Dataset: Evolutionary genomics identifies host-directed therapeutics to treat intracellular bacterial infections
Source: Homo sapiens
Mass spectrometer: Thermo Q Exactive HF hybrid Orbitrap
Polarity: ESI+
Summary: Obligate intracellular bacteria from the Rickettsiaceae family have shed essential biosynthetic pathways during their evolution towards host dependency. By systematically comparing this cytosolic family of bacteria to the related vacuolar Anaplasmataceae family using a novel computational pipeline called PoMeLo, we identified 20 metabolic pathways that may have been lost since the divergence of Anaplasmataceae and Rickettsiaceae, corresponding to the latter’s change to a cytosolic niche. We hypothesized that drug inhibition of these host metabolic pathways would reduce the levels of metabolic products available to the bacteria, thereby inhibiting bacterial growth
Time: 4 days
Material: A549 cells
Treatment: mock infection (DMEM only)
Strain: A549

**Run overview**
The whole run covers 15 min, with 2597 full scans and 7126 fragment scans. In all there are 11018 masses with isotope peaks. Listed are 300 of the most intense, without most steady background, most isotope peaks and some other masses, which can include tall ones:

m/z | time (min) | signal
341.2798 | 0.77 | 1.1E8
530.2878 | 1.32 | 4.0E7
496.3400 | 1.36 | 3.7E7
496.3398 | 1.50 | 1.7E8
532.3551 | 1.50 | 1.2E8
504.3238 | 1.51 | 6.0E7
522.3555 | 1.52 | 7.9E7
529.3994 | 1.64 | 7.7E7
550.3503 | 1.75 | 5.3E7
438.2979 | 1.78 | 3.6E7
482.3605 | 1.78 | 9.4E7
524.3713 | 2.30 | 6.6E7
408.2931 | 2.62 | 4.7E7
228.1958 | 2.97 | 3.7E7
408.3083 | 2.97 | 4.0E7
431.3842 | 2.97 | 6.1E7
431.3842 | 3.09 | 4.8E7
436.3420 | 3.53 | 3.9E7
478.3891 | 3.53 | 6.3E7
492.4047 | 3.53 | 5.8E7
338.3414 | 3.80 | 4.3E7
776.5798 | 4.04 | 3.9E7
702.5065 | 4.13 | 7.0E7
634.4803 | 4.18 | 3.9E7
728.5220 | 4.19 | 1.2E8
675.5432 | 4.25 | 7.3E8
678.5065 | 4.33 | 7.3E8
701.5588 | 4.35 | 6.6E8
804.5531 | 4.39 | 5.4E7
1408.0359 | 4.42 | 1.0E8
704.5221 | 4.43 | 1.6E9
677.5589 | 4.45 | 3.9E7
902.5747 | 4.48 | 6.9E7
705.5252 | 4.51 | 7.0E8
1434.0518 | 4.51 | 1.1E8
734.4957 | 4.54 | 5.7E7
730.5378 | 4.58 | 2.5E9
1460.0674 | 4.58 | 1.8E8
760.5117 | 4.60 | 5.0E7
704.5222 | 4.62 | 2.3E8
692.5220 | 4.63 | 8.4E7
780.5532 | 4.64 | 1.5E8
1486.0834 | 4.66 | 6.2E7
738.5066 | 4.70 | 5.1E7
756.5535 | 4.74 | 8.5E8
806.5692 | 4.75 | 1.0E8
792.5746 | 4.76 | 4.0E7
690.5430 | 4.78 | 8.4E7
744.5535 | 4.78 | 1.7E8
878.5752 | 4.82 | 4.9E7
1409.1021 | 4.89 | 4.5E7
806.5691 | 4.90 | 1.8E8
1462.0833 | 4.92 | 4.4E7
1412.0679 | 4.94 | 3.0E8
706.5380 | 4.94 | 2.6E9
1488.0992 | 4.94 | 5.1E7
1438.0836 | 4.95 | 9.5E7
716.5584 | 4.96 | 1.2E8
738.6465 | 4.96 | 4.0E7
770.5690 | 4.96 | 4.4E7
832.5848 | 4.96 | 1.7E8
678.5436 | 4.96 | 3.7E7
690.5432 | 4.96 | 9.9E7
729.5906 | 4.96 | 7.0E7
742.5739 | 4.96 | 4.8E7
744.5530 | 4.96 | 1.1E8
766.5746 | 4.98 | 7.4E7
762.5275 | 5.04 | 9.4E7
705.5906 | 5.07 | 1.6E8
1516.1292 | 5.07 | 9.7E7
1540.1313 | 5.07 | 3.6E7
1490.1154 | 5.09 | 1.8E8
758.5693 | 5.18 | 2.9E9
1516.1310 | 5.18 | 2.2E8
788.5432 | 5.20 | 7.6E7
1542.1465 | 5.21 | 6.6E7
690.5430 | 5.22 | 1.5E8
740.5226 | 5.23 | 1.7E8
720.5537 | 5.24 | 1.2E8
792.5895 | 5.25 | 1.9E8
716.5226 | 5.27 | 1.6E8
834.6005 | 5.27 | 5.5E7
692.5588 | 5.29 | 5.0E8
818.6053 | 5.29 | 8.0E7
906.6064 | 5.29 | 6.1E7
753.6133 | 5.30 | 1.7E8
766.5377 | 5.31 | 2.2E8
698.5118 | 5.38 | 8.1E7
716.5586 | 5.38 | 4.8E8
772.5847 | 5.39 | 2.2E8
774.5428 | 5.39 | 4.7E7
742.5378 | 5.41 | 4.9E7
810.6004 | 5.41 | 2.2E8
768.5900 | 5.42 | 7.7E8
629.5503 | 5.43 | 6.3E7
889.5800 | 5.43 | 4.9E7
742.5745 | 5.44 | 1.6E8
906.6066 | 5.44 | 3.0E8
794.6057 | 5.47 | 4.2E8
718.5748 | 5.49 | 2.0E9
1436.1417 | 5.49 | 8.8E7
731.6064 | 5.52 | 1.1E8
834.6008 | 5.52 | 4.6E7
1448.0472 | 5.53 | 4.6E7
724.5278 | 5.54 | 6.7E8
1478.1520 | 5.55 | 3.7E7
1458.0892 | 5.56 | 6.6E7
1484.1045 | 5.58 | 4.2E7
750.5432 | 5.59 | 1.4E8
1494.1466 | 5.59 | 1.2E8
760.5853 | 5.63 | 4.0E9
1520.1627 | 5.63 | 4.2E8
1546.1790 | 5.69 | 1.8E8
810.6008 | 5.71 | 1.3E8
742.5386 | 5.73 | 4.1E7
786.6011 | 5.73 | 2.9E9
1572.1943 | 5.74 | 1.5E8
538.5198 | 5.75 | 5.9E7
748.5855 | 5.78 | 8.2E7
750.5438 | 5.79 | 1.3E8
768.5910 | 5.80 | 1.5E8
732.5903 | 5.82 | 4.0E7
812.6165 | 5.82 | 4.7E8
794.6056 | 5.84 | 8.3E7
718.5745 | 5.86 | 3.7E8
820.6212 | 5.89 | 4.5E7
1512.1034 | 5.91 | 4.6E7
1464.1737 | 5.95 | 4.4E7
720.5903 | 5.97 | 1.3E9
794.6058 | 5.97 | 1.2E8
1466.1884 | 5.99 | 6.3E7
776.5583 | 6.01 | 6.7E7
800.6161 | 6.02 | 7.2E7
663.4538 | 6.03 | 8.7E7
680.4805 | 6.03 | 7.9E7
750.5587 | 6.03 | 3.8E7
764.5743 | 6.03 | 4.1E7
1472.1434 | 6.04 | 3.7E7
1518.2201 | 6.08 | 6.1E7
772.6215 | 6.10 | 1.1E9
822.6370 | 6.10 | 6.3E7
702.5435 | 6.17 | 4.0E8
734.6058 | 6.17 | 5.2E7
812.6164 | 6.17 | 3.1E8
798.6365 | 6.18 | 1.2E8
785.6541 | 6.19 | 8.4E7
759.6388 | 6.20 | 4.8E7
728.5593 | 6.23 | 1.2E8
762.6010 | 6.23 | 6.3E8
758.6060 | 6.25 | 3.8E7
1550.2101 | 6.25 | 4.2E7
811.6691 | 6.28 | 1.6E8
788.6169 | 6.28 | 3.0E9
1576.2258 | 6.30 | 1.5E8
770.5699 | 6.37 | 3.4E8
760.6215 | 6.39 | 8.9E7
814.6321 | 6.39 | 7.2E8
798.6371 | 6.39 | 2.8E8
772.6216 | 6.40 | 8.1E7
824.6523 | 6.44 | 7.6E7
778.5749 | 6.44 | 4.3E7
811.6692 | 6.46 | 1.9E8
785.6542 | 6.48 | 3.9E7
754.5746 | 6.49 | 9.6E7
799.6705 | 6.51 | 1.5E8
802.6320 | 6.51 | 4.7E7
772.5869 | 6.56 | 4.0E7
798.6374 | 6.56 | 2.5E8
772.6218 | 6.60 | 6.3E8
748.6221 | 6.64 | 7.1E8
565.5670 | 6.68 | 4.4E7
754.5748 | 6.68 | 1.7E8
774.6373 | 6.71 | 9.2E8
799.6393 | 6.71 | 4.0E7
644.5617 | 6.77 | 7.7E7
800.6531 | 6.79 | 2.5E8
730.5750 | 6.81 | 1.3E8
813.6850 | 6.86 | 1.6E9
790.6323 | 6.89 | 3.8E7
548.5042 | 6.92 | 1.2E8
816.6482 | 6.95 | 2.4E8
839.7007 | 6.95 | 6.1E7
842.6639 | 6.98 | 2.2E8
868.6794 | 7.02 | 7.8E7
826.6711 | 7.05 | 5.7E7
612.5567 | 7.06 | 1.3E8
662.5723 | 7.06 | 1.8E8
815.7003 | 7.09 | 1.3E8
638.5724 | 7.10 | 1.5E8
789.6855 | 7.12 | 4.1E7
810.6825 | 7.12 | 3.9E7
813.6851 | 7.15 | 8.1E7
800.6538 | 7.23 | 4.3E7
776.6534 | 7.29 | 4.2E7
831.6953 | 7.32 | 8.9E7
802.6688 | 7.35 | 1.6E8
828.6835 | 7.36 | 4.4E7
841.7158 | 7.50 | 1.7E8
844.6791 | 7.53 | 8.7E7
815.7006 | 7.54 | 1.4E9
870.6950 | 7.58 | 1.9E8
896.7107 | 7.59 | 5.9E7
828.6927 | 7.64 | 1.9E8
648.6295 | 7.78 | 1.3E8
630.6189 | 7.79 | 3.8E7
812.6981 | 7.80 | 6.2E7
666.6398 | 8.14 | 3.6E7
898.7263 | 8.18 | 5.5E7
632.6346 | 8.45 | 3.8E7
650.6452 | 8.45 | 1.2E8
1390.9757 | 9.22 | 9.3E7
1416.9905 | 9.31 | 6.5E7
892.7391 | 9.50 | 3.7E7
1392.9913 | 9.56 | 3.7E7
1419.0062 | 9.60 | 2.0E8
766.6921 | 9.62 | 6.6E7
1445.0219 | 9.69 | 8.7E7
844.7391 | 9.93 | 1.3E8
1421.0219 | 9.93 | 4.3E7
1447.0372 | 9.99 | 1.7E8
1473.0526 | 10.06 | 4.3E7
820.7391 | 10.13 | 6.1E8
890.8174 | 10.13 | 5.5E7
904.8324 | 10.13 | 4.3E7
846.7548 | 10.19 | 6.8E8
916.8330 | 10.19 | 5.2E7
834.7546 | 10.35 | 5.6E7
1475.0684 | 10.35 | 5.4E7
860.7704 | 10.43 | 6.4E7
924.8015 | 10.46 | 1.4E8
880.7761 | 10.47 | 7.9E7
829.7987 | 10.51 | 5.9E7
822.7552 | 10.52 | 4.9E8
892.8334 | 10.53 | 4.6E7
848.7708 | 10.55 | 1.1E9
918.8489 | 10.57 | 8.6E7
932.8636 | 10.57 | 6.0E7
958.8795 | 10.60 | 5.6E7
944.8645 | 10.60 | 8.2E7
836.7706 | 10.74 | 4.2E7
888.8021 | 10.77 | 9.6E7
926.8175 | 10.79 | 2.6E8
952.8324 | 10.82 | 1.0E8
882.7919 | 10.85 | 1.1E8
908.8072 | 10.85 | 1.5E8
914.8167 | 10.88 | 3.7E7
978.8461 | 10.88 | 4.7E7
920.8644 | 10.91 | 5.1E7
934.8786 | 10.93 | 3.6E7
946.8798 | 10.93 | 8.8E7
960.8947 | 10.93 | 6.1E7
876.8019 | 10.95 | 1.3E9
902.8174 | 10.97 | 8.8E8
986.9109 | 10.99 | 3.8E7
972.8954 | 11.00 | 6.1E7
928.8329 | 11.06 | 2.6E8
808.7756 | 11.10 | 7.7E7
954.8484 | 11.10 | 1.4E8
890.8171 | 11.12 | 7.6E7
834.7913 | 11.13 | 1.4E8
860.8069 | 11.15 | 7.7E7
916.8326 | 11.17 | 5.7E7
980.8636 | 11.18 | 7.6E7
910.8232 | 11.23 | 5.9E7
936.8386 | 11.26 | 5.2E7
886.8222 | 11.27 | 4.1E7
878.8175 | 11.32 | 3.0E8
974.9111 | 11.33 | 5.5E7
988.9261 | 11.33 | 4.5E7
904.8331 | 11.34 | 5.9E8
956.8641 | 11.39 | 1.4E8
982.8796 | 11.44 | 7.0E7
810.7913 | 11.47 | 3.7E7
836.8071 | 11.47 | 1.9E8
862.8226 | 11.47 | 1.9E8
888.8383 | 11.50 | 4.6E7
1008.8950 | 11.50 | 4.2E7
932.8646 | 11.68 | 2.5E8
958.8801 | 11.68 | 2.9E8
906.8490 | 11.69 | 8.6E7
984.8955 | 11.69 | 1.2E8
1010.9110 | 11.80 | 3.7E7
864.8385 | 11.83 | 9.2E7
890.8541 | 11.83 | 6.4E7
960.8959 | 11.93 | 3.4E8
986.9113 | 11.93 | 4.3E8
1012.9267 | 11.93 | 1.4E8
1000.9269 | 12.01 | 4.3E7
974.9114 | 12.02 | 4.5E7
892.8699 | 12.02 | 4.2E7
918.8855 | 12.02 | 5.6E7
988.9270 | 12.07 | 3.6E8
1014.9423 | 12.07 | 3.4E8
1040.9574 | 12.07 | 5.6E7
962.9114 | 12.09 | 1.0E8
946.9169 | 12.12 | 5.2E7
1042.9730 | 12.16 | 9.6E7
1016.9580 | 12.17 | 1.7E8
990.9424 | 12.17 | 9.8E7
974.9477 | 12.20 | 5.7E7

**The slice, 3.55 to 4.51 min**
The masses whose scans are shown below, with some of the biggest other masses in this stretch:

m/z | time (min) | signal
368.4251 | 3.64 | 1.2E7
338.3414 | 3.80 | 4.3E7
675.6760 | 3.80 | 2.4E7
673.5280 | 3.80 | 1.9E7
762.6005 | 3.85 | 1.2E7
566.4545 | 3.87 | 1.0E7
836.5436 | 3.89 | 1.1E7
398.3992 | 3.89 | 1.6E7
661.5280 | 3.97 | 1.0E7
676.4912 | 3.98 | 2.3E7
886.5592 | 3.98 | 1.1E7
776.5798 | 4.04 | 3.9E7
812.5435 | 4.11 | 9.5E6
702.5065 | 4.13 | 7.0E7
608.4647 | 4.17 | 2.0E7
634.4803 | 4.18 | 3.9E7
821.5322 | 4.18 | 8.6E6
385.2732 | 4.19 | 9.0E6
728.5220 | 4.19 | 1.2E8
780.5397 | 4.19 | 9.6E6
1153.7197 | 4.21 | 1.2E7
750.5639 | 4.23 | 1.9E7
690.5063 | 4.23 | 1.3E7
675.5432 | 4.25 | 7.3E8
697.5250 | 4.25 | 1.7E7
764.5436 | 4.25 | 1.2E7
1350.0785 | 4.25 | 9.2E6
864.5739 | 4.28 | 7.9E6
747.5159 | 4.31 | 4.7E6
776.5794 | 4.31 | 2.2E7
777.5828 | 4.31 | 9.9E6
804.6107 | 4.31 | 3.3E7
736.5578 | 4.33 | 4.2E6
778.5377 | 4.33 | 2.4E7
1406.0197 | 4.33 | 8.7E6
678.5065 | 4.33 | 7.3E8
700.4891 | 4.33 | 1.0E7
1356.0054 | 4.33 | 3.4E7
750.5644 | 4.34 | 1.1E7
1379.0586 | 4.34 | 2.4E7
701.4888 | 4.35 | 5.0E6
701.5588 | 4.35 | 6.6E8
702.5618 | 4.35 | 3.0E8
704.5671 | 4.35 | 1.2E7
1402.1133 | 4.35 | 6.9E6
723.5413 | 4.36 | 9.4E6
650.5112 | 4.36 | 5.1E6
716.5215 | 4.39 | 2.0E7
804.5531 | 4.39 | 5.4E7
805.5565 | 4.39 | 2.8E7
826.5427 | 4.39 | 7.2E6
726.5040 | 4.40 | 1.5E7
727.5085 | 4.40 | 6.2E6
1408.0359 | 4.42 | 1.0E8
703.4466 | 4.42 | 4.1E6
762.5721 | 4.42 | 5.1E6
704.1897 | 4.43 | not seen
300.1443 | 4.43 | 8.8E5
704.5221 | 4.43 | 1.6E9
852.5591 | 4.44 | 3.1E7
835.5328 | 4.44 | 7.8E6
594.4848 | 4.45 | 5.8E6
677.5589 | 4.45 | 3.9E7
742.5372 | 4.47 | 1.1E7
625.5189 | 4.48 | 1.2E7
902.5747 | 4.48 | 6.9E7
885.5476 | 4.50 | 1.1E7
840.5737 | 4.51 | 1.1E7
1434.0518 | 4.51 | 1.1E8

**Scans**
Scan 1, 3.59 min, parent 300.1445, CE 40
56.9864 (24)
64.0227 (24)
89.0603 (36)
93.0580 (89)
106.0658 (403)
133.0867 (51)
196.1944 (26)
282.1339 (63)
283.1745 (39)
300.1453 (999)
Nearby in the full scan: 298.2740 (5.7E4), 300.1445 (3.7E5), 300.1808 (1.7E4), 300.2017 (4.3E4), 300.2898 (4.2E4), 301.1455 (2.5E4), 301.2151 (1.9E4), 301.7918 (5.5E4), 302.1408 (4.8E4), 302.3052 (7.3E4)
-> Tentative formulas, best first: C14H22NO6+ 0.90. The first would be C14H21NO6 as [M+H]+. Under C14H22NO6+: fragment formulas: 133.0867 C6H13O3+, 106.0658 C7H8N+, 89.0603 C4H9O2+. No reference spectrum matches.

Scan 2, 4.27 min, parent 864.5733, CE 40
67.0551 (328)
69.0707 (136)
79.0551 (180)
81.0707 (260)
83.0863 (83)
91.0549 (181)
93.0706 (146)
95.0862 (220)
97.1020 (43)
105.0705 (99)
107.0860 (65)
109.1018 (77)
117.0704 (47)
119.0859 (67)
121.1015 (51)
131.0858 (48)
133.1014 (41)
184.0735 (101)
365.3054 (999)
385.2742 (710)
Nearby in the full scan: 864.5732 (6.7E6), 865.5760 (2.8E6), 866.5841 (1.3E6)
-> Tentative composition C48H83NO10P+. Confidence 0.52.
Fragment ions:
  67.0551 C5H7+
  69.0707 C5H9+
  79.0551 C6H7+
  81.0707 C6H9+
  83.0863 C6H11+
  91.0549 C7H7+
  93.0706 C7H9+
  95.0862 C7H11+
  97.1020 C7H13+
  105.0705 C8H9+
  107.0860 C8H11+
  109.1018 C8H13+
  117.0704 C9H9+
  119.0859 C9H11+
  121.1015 C9H13+
  131.0858 C10H11+
  133.1014 C10H13+
  184.0735 C5H15NO4P+
  385.2742 C18H42O6P+

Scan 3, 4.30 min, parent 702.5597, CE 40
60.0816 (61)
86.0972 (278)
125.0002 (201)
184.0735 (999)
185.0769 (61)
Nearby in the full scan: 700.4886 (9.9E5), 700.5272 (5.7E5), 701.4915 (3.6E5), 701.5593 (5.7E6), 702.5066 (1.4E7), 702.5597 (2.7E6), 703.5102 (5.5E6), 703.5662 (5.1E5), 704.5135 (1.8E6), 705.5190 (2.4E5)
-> Probably SM 34:2;O2, C39H77N2O6P, as [M+H]+. What was isolated is the M+1 isotope of that ion. Confidence 0.80. The spectrum may be mixed.

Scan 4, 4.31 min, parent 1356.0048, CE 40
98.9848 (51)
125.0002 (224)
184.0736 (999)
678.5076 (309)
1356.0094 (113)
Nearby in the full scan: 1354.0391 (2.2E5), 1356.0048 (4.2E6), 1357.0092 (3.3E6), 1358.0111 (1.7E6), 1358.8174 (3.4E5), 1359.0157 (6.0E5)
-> Tentative composition C72H145N2O16P2+. Confidence 0.54. Likely class: Glycerophospholipids.
Fragment ions:
  98.9848 H4O4P+
  125.0002 C2H6O4P+
  184.0736 C5H15NO4P+
  1356.0094 C72H145N2O16P2+ (precursor)

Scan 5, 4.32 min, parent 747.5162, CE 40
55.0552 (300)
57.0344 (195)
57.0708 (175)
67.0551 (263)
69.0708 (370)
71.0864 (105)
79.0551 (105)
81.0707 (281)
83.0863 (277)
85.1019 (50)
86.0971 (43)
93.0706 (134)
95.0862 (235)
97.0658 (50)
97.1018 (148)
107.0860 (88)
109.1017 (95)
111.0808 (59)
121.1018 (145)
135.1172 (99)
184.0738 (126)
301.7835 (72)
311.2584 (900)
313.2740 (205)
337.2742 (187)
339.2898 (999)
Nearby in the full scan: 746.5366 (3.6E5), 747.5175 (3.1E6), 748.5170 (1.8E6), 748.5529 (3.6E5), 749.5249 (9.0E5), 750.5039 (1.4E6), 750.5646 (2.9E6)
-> Fragments with one fitting formula: 135.1172 C10H15+, 121.1018 C9H13+, 111.0808 C7H11O+, 109.1017 C8H13+, 107.0860 C8H11+, 97.1018 C7H13+, 95.0862 C7H11+, 93.0706 C7H9+, 83.0863 C6H11+, 81.0707 C6H9+, 79.0551 C6H7+, 71.0864 C5H11+, 69.0708 C5H9+, 67.0551 C5H7+, 57.0708 C4H9+, 57.0344 C3H5O+, 55.0552 C4H7+. Formula: undetermined. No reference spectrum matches.

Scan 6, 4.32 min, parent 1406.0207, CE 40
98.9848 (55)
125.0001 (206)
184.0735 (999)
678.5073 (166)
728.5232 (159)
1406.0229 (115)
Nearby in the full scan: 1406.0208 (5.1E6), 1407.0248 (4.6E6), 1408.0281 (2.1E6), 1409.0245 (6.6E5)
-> Probably PC 29:0, C37H74NO8P, as [2M+Na]+. Another ion of the same compound would help confirm this. Confidence 0.88.

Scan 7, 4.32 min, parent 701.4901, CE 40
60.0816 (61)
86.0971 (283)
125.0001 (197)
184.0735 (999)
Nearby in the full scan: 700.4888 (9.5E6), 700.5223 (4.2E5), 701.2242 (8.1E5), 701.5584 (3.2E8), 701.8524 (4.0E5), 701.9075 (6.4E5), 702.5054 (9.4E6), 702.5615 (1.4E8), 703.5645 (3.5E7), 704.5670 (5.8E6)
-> The ion is C36H72NNaO8P+. What was isolated is the M+1 isotope of that ion. Confidence 0.91. The spectrum may be mixed.

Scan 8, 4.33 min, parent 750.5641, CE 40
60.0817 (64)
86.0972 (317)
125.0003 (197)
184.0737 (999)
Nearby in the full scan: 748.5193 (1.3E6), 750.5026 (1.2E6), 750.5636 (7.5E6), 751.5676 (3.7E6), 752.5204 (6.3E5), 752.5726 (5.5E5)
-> The ion is C40H81NO9P+. Confidence 1.00.
Fragment ions:
  60.0817 C3H10N+
  86.0972 C5H12N+
  125.0003 C2H6O4P+
  184.0737 C5H15NO4P+

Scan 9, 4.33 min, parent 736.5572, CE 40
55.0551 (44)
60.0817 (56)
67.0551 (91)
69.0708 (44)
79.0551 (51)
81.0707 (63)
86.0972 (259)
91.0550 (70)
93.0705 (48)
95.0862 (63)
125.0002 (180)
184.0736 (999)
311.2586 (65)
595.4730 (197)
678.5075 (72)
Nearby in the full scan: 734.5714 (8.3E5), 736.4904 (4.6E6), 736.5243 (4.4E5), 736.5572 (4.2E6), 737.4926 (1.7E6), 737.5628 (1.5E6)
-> Fragments with one fitting formula: 95.0862 C7H11+, 91.0550 C7H7+, 86.0972 C5H12N+, 81.0707 C6H9+, 79.0551 C6H7+, 67.0551 C5H7+, 60.0817 C3H10N+. Formula: undetermined. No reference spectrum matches. The spectrum may be mixed.

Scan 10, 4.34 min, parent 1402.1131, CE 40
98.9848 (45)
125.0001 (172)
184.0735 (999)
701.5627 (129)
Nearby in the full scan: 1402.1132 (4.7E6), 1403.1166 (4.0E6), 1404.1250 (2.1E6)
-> Probably SM 34:2;O2, C39H77N2O6P, as [2M+H]+. Another ion of the same compound would help confirm this. Confidence 0.86.
Fragment ions:
  98.9848 H4O4P+
  125.0001 C2H6O4P+

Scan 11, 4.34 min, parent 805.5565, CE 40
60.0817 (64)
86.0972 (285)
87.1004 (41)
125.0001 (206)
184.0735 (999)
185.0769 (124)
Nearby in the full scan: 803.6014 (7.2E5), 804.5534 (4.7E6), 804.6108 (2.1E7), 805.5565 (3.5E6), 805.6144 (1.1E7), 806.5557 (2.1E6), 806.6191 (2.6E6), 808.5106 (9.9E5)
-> [M+H]+ of PC 38:7, C46H78NO8P. What was isolated is the M+1 isotope of that ion. Confidence 0.92. The spectrum may be mixed.

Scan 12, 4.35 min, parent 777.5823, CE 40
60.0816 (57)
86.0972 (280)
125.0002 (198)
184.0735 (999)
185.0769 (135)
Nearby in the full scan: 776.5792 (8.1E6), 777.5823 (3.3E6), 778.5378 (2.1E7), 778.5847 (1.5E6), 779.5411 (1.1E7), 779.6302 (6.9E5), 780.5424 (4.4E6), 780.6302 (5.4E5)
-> Probably PC 34:1;O, C42H82NO9P, as [M+H]+. What was isolated is the M+1 isotope of that ion. Confidence 0.79.

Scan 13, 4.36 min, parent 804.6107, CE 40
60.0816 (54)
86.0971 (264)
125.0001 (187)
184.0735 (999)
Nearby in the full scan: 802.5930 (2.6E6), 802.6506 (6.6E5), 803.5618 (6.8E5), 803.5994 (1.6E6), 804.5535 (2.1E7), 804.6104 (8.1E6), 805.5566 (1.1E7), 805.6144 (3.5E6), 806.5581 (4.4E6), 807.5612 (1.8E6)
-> C44H87NO9P+; most likely C44H86NO9P as [M+H]+. No structure assigned. Confidence 0.74. The spectrum may be mixed.
Fragment ions:
  60.0816 C3H10N+
  86.0971 C5H12N+
  125.0001 C2H6O4P+

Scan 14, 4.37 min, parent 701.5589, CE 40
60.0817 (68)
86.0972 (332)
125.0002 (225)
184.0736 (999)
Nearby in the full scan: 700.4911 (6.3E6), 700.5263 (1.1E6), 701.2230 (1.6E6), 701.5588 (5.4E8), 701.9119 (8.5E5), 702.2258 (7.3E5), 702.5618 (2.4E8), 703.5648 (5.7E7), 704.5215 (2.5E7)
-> Elutes with scan 10, and the two masses fit one molecule, C39H77N2O6P, as [2M+H]+ there and [M+H]+ here. Lipid: SM 34:2;O2 (C39H77N2O6P, [M+H]+).
Fragment ions:
  60.0817 C3H10N+
  86.0972 C5H12N+
  125.0002 C2H6O4P+
  184.0736 C5H15NO4P+

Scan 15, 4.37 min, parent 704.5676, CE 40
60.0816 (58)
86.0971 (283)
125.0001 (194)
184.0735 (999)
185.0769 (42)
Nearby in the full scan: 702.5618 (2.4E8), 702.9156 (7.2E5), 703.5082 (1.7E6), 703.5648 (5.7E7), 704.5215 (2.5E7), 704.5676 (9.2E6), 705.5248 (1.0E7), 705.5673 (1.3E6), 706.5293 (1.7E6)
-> Fragments with one fitting formula: 86.0971 C5H12N+, 60.0816 C3H10N+. Formula: undetermined. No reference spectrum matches. The spectrum may be mixed.

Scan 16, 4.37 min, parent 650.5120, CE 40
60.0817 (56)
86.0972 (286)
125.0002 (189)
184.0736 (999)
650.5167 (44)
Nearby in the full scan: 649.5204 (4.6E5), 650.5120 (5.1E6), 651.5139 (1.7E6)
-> Probably PC O-27:0, C35H72NO7P, as [M+H]+. Confidence 0.88.
Fragment ions:
  60.0817 C3H10N+
  86.0972 C5H12N+
  125.0002 C2H6O4P+
  184.0736 C5H15NO4P+
  650.5167 C35H73NO7P+ (precursor)

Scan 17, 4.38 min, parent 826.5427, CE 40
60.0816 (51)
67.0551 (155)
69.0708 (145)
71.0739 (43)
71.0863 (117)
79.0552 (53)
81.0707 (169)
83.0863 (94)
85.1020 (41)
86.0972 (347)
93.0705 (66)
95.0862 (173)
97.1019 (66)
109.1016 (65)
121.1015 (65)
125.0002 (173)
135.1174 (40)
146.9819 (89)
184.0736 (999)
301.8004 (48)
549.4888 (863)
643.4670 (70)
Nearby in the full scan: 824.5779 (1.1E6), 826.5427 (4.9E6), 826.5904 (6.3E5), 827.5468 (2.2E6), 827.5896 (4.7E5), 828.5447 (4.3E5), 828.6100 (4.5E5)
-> Fragments with one fitting formula: 121.1015 C9H13+, 109.1016 C8H13+, 97.1019 C7H13+, 95.0862 C7H11+, 93.0705 C7H9+, 86.0972 C5H12N+, 83.0863 C6H11+, 81.0707 C6H9+, 79.0552 C6H7+, 71.0863 C5H11+, 69.0708 C5H9+, 67.0551 C5H7+, 60.0816 C3H10N+. Formula: undetermined. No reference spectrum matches.

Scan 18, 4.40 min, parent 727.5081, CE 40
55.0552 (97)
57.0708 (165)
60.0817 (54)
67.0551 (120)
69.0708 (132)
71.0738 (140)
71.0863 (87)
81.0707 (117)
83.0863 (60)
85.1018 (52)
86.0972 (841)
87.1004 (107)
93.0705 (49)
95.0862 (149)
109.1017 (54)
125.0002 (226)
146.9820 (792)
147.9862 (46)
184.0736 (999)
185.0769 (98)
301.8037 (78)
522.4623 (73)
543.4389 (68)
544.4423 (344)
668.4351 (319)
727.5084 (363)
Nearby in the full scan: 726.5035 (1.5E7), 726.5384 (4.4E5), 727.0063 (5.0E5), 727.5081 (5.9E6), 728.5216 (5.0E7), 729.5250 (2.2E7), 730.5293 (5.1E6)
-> Probably PC 32:4, C40H72NO8P, as [M+H]+. What was isolated is the M+1 isotope of that ion. Confidence 0.85.

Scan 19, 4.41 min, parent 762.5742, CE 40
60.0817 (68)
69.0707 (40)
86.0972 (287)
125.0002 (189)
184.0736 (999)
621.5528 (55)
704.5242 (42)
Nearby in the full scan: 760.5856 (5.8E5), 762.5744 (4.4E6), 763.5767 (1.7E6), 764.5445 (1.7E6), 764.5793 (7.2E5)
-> Fragments with one fitting formula: 86.0972 C5H12N+, 60.0817 C3H10N+. Formula: undetermined. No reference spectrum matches.

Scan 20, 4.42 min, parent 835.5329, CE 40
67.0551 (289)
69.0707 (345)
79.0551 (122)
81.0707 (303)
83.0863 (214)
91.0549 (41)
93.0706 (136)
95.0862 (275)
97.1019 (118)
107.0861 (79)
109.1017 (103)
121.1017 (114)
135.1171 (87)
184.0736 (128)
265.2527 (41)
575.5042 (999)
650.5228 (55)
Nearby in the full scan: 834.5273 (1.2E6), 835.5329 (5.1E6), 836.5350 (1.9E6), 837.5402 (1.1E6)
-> The ion is C43H80O13P+. Confidence 0.96.
Fragment ions:
  67.0551 C5H7+
  69.0707 C5H9+
  79.0551 C6H7+
  81.0707 C6H9+
  83.0863 C6H11+
  91.0549 C7H7+
  93.0706 C7H9+
  95.0862 C7H11+
  97.1019 C7H13+
  107.0861 C8H11+
  109.1017 C8H13+
  121.1017 C9H13+
  135.1171 C10H15+

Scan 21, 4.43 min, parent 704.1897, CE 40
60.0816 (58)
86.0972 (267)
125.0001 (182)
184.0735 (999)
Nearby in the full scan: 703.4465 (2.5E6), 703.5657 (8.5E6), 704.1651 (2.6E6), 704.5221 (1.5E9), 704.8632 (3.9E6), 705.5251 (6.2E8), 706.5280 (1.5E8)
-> Fragments with one fitting formula: 86.0972 C5H12N+, 60.0816 C3H10N+. Formula: undetermined. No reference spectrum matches.

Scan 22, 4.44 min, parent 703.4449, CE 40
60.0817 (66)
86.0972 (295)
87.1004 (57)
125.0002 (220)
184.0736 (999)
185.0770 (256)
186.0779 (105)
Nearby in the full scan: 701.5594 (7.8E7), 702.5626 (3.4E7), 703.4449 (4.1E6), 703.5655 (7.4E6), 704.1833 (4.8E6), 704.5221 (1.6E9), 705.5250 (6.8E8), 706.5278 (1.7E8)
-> Fragments with one fitting formula: 86.0972 C5H12N+, 60.0817 C3H10N+. Formula: undetermined. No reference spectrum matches. The spectrum may be mixed.

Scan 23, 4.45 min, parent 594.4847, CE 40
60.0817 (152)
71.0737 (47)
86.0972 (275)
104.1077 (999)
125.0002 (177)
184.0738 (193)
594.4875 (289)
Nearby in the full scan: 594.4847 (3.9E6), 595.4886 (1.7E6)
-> Probably LPC O-24:0, C32H68NO6P, as [M+H]+. Confidence 0.78.
Fragment ions:
  60.0817 C3H10N+
  86.0972 C5H12N+
  104.1077 C5H14NO+
  125.0002 C2H6O4P+
  184.0738 C5H15NO4P+
  594.4875 C32H69NO6P+ (precursor)

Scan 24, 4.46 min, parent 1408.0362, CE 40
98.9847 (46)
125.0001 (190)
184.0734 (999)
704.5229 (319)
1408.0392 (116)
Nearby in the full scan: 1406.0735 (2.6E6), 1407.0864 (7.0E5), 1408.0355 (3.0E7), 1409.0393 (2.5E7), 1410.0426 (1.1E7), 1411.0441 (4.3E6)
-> Probably PC 30:1, C38H74NO8P, as [2M+H]+. Another ion of the same compound would help confirm this. Confidence 0.79.
Fragment ions:
  98.9847 H4O4P+
  125.0001 C2H6O4P+
  1408.0392 C76H149N2O16P2+ (precursor)

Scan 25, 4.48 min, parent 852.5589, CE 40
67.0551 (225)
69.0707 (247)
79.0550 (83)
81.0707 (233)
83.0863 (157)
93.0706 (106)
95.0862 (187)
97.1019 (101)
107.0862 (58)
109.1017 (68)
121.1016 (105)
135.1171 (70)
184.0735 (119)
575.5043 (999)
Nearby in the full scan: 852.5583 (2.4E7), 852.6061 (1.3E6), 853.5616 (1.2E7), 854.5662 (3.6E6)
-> [M+NH4]+ of PI 34:2, C43H79O13P (rule-based lipid annotation).
Fragment ions:
  67.0551 C5H7+
  69.0707 C5H9+
  79.0550 C6H7+
  81.0707 C6H9+
  83.0863 C6H11+
  93.0706 C7H9+
  95.0862 C7H11+
  97.1019 C7H13+
  107.0862 C8H11+
  109.1017 C8H13+
  121.1016 C9H13+
  135.1171 C10H15+

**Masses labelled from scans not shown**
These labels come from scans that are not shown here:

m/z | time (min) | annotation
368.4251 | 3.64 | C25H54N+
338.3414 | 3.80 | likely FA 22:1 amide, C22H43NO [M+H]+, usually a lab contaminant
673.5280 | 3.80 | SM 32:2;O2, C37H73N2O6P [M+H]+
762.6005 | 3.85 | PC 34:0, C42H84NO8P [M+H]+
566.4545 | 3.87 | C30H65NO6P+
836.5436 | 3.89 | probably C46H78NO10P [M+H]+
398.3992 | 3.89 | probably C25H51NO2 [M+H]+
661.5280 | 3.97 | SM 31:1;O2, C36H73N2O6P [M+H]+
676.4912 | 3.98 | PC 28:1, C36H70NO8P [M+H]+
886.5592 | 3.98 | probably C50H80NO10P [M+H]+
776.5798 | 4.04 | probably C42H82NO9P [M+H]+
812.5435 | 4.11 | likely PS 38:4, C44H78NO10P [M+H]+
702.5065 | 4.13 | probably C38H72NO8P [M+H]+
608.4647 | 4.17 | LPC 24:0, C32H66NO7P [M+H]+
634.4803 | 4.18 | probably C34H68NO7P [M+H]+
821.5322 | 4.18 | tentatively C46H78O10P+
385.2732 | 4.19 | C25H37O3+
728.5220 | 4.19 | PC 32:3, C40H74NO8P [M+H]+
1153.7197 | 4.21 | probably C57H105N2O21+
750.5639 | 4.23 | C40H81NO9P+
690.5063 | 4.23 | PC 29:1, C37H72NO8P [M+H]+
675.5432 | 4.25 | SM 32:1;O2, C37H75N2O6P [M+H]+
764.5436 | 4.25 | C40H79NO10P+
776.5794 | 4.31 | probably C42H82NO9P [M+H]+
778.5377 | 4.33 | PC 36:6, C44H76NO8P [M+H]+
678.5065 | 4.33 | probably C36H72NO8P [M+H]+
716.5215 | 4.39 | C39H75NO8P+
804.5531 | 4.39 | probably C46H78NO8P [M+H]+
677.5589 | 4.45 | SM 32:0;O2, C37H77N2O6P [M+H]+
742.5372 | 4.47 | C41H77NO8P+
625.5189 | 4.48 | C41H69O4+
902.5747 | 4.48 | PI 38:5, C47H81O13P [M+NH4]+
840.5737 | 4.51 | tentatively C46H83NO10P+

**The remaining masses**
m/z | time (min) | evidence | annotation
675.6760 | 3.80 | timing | probably [2M+H]+ of the molecule that gives 338.3414 (likely FA 22:1 amide), usually a lab contaminant
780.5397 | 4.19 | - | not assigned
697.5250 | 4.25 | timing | probably [M+Na]+ of the molecule that gives 675.5432 (SM 32:1;O2)
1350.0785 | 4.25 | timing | probably [2M+H]+ of the molecule that gives 675.5432 (SM 32:1;O2)
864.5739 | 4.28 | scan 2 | tentatively C48H83NO10P+
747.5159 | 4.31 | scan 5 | not assigned
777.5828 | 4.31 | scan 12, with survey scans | probably an isotope peak of 776.5794
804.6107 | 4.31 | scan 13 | probably C44H86NO9P [M+H]+ (the spectrum may be mixed)
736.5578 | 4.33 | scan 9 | not assigned
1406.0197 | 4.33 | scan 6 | likely PC 29:0, C37H74NO8P [2M+Na]+
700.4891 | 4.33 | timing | probably [M+Na]+ of the molecule that gives 678.5065 (C36H72NO8P)
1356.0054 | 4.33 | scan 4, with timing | probably [2M+H]+ of the molecule that gives 678.5065 (C36H72NO8P)
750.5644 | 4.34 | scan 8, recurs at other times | C40H81NO9P+ (perhaps background, or a peak's tail)
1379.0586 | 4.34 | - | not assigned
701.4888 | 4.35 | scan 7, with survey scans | probably an isotope peak of 700.4891
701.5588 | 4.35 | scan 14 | SM 34:2;O2, C39H77N2O6P [M+H]+
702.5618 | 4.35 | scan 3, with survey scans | probably an isotope peak of 701.5588
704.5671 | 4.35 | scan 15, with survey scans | probably an isotope peak of 701.5588
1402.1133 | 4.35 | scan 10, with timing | probably [2M+H]+ of the molecule that gives 701.5588 (SM 34:2;O2)
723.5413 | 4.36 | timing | probably [M+Na]+ of the molecule that gives 701.5588 (SM 34:2;O2)
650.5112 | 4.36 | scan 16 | likely PC O-27:0, C35H72NO7P [M+H]+
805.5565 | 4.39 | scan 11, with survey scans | probably an isotope peak of 804.5531
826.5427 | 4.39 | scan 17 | not assigned
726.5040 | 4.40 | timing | probably [M+Na]+ of the molecule that gives 1408.0359 (likely PC 30:1)
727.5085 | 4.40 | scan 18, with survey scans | probably an isotope peak of 726.5040
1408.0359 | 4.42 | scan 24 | likely PC 30:1, C38H74NO8P [2M+H]+
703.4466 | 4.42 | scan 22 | not assigned
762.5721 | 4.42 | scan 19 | not assigned
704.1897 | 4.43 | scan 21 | not assigned
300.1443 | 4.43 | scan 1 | not assigned
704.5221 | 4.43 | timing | probably [M+H]+ of the molecule that gives 1408.0359 (likely PC 30:1)
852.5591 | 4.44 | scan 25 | PI 34:2, C43H79O13P [M+NH4]+
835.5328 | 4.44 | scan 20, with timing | probably [M+H]+ of the molecule that gives 852.5591 (PI 34:2)
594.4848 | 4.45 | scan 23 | likely LPC O-24:0, C32H68NO6P [M+H]+
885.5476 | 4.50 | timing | probably [M+H]+ of the molecule that gives 902.5747 (PI 38:5)
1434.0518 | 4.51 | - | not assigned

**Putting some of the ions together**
- At 3.80 min, 2 masses probably come from one molecule, likely FA 22:1 amide (C22H43NO), usually a lab contaminant: 338.3414 [M+H]+ and 675.6760 [2M+H]+.
- At 4.25 min, 3 masses probably come from one molecule, SM 32:1;O2 (C37H75N2O6P): 675.5432 [M+H]+, 697.5250 [M+Na]+ and 1350.0785 [2M+H]+.
- At 4.33 min, 3 masses probably come from one molecule, C36H72NO8P: 678.5065 [M+H]+, 700.4891 [M+Na]+ and 1356.0054 [2M+H]+.
- At 4.35 min, 3 masses probably come from one molecule, SM 34:2;O2 (C39H77N2O6P): 701.5588 [M+H]+, 723.5413 [M+Na]+ and 1402.1133 [2M+H]+.
- At 4.42 min, 3 masses probably come from one molecule, likely PC 30:1 (C38H74NO8P): 1408.0359 [2M+H]+, 704.5221 [M+H]+ and 726.5040 [M+Na]+.
- At 4.44 min, 2 masses probably come from one molecule, PI 34:2 (C43H79O13P): 852.5591 [M+NH4]+ and 835.5328 [M+H]+.
- At 4.48 min, 2 masses probably come from one molecule, PI 38:5 (C47H81O13P): 902.5747 [M+NH4]+ and 885.5476 [M+H]+.